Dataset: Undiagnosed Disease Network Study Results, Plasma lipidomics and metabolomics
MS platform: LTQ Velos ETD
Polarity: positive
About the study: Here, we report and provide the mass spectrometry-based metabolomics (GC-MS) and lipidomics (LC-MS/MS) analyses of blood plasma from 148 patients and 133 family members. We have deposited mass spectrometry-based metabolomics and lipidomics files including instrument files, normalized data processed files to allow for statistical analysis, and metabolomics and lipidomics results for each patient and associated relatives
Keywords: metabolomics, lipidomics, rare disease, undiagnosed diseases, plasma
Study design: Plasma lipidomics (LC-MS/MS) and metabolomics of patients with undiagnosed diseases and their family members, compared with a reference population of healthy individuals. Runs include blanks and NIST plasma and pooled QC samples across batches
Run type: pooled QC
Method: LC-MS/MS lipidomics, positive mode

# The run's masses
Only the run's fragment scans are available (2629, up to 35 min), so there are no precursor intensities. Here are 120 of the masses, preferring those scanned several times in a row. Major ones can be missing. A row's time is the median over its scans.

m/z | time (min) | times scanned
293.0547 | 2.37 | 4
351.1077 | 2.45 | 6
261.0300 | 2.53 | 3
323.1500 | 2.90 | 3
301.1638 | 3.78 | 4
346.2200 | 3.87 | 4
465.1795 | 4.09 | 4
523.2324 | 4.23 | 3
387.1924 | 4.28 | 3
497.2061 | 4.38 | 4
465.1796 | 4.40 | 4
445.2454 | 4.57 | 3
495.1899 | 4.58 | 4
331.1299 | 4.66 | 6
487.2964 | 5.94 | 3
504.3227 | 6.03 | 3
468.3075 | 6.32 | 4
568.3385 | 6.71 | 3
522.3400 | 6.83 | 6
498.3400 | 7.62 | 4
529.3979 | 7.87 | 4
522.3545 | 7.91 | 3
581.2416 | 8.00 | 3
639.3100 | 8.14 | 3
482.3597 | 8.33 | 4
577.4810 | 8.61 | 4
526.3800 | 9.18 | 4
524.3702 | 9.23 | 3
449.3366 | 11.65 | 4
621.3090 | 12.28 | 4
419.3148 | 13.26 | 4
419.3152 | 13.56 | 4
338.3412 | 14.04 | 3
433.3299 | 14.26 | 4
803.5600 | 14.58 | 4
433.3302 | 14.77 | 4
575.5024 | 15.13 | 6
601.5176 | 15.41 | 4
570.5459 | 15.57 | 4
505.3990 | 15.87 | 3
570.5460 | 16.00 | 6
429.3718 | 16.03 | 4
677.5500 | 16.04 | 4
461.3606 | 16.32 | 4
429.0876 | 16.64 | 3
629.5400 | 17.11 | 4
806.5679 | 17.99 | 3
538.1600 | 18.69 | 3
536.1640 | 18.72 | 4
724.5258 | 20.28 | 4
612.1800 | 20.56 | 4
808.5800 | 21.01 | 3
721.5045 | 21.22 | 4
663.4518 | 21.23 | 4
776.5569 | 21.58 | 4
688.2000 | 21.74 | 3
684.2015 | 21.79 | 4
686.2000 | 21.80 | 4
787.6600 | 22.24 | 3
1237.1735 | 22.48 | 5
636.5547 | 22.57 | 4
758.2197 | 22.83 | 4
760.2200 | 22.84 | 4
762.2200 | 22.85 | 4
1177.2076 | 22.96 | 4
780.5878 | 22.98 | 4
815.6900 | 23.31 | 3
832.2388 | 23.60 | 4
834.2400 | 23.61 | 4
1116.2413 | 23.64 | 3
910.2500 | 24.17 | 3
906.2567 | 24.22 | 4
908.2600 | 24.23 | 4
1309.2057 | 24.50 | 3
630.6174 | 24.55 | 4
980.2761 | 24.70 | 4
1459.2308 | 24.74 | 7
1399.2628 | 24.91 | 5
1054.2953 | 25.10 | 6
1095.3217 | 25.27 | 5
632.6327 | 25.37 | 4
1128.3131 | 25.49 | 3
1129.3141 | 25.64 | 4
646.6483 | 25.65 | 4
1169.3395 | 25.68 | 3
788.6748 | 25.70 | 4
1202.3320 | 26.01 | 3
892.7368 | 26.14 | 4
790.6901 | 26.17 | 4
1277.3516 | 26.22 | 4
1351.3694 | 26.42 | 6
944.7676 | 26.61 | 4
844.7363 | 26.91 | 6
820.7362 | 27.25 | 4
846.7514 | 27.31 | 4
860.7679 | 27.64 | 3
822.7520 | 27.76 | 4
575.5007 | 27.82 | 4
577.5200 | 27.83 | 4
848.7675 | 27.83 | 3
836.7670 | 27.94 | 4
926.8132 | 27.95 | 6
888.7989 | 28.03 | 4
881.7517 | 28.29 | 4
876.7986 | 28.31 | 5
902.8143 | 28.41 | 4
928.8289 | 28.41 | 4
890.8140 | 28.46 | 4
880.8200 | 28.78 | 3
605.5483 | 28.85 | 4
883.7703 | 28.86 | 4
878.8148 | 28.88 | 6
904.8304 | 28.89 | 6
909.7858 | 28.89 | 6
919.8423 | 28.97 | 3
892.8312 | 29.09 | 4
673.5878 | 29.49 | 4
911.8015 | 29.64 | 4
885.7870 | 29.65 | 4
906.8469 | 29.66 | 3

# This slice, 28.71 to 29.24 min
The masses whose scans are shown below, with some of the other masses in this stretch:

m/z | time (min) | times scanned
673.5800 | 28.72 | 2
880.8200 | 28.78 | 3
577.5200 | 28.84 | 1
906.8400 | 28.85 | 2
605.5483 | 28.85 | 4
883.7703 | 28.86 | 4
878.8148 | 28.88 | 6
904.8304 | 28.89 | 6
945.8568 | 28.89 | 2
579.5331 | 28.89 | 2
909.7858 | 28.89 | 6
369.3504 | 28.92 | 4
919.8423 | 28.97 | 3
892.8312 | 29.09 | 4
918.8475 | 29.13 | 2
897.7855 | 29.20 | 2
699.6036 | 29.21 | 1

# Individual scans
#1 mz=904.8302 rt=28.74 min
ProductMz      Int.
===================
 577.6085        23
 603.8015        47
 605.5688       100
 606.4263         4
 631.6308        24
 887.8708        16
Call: Tentative composition C57H110NO6+.

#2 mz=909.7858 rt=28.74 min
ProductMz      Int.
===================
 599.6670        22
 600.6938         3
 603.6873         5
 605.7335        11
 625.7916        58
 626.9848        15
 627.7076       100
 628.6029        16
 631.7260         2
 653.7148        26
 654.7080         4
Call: Ion formula C57H106NaO6+; adduct and structure open. This scan alone may not settle the call.

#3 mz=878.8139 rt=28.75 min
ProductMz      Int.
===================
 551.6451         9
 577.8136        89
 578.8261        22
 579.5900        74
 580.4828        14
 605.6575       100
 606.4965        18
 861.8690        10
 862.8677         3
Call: Tentative composition C55H108NO6+.

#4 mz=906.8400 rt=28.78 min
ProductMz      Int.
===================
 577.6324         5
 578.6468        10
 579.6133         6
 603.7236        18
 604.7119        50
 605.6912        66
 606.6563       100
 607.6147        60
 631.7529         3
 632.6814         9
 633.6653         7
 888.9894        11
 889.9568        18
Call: Tentative composition C57H110NO6+. The selected precursor is its M+2 isotope peak.

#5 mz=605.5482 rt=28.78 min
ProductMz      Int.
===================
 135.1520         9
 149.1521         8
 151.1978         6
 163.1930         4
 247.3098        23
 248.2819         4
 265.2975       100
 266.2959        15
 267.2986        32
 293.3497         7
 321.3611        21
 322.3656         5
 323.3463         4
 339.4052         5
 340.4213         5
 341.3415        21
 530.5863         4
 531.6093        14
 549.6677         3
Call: Tentative composition C39H73O4+. This scan alone may not settle the call.

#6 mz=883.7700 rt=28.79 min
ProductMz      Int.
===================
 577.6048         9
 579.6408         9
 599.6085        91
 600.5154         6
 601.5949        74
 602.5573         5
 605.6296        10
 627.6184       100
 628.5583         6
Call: Ion formula C55H104NaO6+; adduct and structure open. This scan alone may not settle the call.

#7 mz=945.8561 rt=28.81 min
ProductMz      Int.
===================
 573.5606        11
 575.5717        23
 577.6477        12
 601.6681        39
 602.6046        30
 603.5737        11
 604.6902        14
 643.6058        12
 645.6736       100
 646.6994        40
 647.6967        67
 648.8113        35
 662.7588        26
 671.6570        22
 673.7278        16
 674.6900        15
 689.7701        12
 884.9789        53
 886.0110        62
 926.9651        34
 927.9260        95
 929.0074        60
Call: Tentative composition C59H113N2O6+. This ion alone may not settle the call.

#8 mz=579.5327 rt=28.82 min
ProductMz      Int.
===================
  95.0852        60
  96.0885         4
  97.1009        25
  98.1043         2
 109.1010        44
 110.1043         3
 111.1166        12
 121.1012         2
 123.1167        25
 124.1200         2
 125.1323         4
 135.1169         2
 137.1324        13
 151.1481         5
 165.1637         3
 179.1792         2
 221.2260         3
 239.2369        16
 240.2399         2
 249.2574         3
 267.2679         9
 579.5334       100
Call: Tentative composition C37H71O4+.
Peak assignments:
m/z 579.5334 precursor
m/z 267.2679 C18H35O+
m/z 249.2574 C18H33+
m/z 239.2369 C16H31O+
m/z 221.2260 C16H29+
m/z 165.1637 C12H21+
m/z 151.1481 C11H19+
m/z 137.1324 C10H17+
m/z 125.1323 C9H17+
m/z 123.1167 C9H15+
m/z 111.1166 C8H15+
m/z 109.1010 C8H13+
m/z 97.1009 C7H13+
m/z 95.0852 C7H11+

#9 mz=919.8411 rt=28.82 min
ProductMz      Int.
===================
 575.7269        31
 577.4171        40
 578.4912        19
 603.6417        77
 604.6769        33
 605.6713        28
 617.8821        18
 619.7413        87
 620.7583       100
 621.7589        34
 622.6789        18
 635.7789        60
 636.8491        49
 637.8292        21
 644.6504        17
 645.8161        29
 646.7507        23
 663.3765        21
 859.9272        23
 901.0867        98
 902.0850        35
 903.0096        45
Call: Tentative composition C57H111N2O6+. This ion alone may not settle the call.

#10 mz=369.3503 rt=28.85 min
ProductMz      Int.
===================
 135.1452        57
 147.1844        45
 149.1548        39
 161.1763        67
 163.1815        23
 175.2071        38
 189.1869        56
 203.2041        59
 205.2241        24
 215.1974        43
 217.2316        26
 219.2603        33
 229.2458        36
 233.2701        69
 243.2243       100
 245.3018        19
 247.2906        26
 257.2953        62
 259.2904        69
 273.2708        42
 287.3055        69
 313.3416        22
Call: Tentative composition C27H45+. This scan alone may not settle the call. Some main peaks are unassigned, so the spectrum may be mixed.

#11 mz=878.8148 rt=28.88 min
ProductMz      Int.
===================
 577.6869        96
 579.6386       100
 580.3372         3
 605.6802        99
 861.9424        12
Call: Tentative composition C55H108NO6+.

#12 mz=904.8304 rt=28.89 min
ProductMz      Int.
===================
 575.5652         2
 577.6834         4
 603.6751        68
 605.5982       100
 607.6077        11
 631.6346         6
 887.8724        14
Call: Tentative composition C57H110NO6+.

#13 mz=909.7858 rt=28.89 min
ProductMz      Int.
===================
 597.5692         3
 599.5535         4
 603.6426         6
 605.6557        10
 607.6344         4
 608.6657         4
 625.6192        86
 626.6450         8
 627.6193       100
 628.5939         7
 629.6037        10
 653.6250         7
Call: Ion formula C57H106NaO6+; adduct and structure open. This scan alone may not settle the call.

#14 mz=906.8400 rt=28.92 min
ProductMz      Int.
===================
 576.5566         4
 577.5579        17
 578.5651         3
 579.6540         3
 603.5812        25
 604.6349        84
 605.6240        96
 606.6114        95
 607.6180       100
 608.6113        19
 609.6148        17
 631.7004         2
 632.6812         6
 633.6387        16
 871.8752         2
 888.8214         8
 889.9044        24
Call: Tentative composition C57H110NO6+. The selected precursor is its M+2 isotope peak.

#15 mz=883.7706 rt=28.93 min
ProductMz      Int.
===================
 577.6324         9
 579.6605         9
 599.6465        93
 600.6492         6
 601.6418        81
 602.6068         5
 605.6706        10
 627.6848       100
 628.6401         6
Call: Ion formula C55H104NaO6+; adduct and structure open. This scan alone may not settle the call.

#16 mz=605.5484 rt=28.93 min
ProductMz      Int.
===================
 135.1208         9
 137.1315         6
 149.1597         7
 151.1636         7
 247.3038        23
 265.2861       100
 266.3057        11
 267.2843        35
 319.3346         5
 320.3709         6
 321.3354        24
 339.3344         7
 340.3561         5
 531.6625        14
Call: Tentative composition C39H73O4+.

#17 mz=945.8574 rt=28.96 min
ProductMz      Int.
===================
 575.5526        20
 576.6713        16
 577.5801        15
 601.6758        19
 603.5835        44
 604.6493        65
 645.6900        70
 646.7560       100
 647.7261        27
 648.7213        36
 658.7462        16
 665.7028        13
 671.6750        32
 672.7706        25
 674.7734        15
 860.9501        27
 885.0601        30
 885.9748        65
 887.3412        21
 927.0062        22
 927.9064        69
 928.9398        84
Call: Tentative composition C59H113N2O6+. This ion alone may not settle the call.

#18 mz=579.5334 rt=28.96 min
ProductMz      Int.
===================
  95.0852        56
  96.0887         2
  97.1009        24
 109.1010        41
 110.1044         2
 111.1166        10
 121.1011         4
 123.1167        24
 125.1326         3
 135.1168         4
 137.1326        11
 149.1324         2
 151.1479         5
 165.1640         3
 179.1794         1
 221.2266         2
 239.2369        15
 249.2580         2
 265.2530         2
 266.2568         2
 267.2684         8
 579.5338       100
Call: Tentative composition C37H71O4+.
Peak assignments:
m/z 579.5338 precursor
m/z 267.2684 C18H35O+
m/z 239.2369 C16H31O+
m/z 221.2266 C16H29+
m/z 165.1640 C12H21+
m/z 151.1479 C11H19+
m/z 137.1326 C10H17+
m/z 135.1168 C10H15+
m/z 125.1326 C9H17+
m/z 123.1167 C9H15+
m/z 121.1011 C9H13+
m/z 111.1166 C8H15+
m/z 109.1010 C8H13+
m/z 97.1009 C7H13+
m/z 95.0852 C7H11+

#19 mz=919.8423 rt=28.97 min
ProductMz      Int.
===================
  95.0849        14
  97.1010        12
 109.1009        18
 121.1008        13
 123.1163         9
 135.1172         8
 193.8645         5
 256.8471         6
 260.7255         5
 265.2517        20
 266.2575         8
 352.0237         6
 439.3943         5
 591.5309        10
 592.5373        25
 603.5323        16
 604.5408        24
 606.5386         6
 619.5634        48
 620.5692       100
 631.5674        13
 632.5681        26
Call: Tentative composition C57H111N2O6+. This ion alone may not settle the call. Confidence 0.58.
Peak assignments:
m/z 631.5674 C41H75O4+
m/z 439.3943 C31H51O+
m/z 265.2517 C18H33O+
m/z 135.1172 C10H15+
m/z 123.1163 C9H15+
m/z 121.1008 C9H13+
m/z 109.1009 C8H13+
m/z 97.1010 C7H13+
m/z 95.0849 C7H11+

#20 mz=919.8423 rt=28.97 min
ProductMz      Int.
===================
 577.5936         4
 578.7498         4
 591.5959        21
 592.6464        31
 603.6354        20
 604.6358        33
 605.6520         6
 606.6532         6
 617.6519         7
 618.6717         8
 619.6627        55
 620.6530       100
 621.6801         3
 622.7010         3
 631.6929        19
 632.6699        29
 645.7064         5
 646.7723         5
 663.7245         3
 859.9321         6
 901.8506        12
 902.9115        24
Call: Tentative composition C57H111N2O6+. This ion alone may not settle the call.

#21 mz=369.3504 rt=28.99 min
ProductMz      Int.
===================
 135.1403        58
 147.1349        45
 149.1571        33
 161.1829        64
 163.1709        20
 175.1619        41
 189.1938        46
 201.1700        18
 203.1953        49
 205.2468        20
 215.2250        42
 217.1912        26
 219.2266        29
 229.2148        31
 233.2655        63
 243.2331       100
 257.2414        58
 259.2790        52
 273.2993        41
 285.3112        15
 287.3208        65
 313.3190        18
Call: Tentative composition C27H45+. This scan alone may not settle the call. Some main peaks are unassigned, so the spectrum may be mixed.

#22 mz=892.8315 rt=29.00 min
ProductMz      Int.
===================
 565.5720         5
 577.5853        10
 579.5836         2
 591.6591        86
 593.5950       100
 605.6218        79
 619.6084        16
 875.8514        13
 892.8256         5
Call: Tentative composition C56H110NO6+. This scan alone may not settle the call.

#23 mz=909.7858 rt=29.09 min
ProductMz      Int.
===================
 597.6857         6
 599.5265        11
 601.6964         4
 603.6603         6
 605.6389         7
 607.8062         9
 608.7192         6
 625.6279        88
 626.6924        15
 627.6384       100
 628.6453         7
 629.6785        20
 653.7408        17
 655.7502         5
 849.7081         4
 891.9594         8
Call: Likely formula C57H106O6 ([M+Na]+, ion C57H106NaO6+). This scan alone may not settle the call. Confidence 0.92.
Peak assignments:
m/z 627.6384 C42H84NaO+
m/z 599.5265 C36H71O6+

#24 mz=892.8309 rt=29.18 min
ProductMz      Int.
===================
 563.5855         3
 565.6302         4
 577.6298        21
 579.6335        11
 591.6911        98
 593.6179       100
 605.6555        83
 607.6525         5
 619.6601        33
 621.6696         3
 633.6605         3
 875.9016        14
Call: Ion formula C56H110NO6+; adduct and structure open. This scan alone may not settle the call.

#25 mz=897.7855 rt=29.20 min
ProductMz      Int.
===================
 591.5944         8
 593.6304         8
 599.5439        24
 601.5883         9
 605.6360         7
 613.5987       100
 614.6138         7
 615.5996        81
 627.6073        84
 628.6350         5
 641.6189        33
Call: Tentative composition C56H106NaO6+. This scan alone may not settle the call.

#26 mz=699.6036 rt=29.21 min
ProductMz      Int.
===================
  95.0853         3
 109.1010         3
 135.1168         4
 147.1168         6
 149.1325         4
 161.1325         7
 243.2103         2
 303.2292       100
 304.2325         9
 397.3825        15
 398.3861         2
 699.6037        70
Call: Likely SE 29:1/18:2, CCCCCC=CCC=CCCCCCCCC(=O)OC1CCC2(C)C(=CCC3C2CCC2(C)C(C(C)CCC(CC)C(C)C)CCC32)C1 or a close isomer (C47H80O2, [M+Na]+). Confidence 0.78.
Peak assignments:
m/z 699.6037 precursor
m/z 397.3825 C29H49+
m/z 303.2292 C18H32NaO2+
m/z 161.1325 C12H17+
m/z 147.1168 C11H15+
m/z 135.1168 C10H15+

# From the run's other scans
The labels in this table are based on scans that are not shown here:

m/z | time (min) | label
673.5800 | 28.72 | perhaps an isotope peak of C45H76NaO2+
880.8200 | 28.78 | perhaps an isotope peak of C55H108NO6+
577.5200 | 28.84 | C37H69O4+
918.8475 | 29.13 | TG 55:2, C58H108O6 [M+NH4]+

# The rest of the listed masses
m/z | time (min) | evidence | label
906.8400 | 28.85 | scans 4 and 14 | perhaps an isotope peak of C57H110NO6+
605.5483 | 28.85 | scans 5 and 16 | tentatively C39H73O4+
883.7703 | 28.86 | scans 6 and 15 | probably C55H104NaO6+
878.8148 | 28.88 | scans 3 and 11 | tentatively C55H108NO6+
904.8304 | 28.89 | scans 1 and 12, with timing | probably [M+NH4]+ of the molecule that gives 909.7858 (C57H106O6)
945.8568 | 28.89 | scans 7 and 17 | tentatively C59H113N2O6+
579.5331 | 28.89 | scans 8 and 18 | tentatively C37H71O4+
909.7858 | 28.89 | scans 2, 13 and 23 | probably C57H106O6 [M+Na]+
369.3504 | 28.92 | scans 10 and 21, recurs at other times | tentatively C27H45+ (the spectrum may be mixed) (perhaps background, or a peak's tail)
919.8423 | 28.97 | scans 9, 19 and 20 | tentatively C57H111N2O6+
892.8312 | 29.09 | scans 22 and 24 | tentatively C56H110NO6+
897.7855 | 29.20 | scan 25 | tentatively C56H106NaO6+
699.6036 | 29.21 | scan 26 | likely SE 29:1/18:2 or an isomer, C47H80O2 [M+Na]+

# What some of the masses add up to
- At 28.89 min, 2 masses probably come from one molecule, C57H106O6: 909.7858 [M+Na]+ and 904.8304 [M+NH4]+.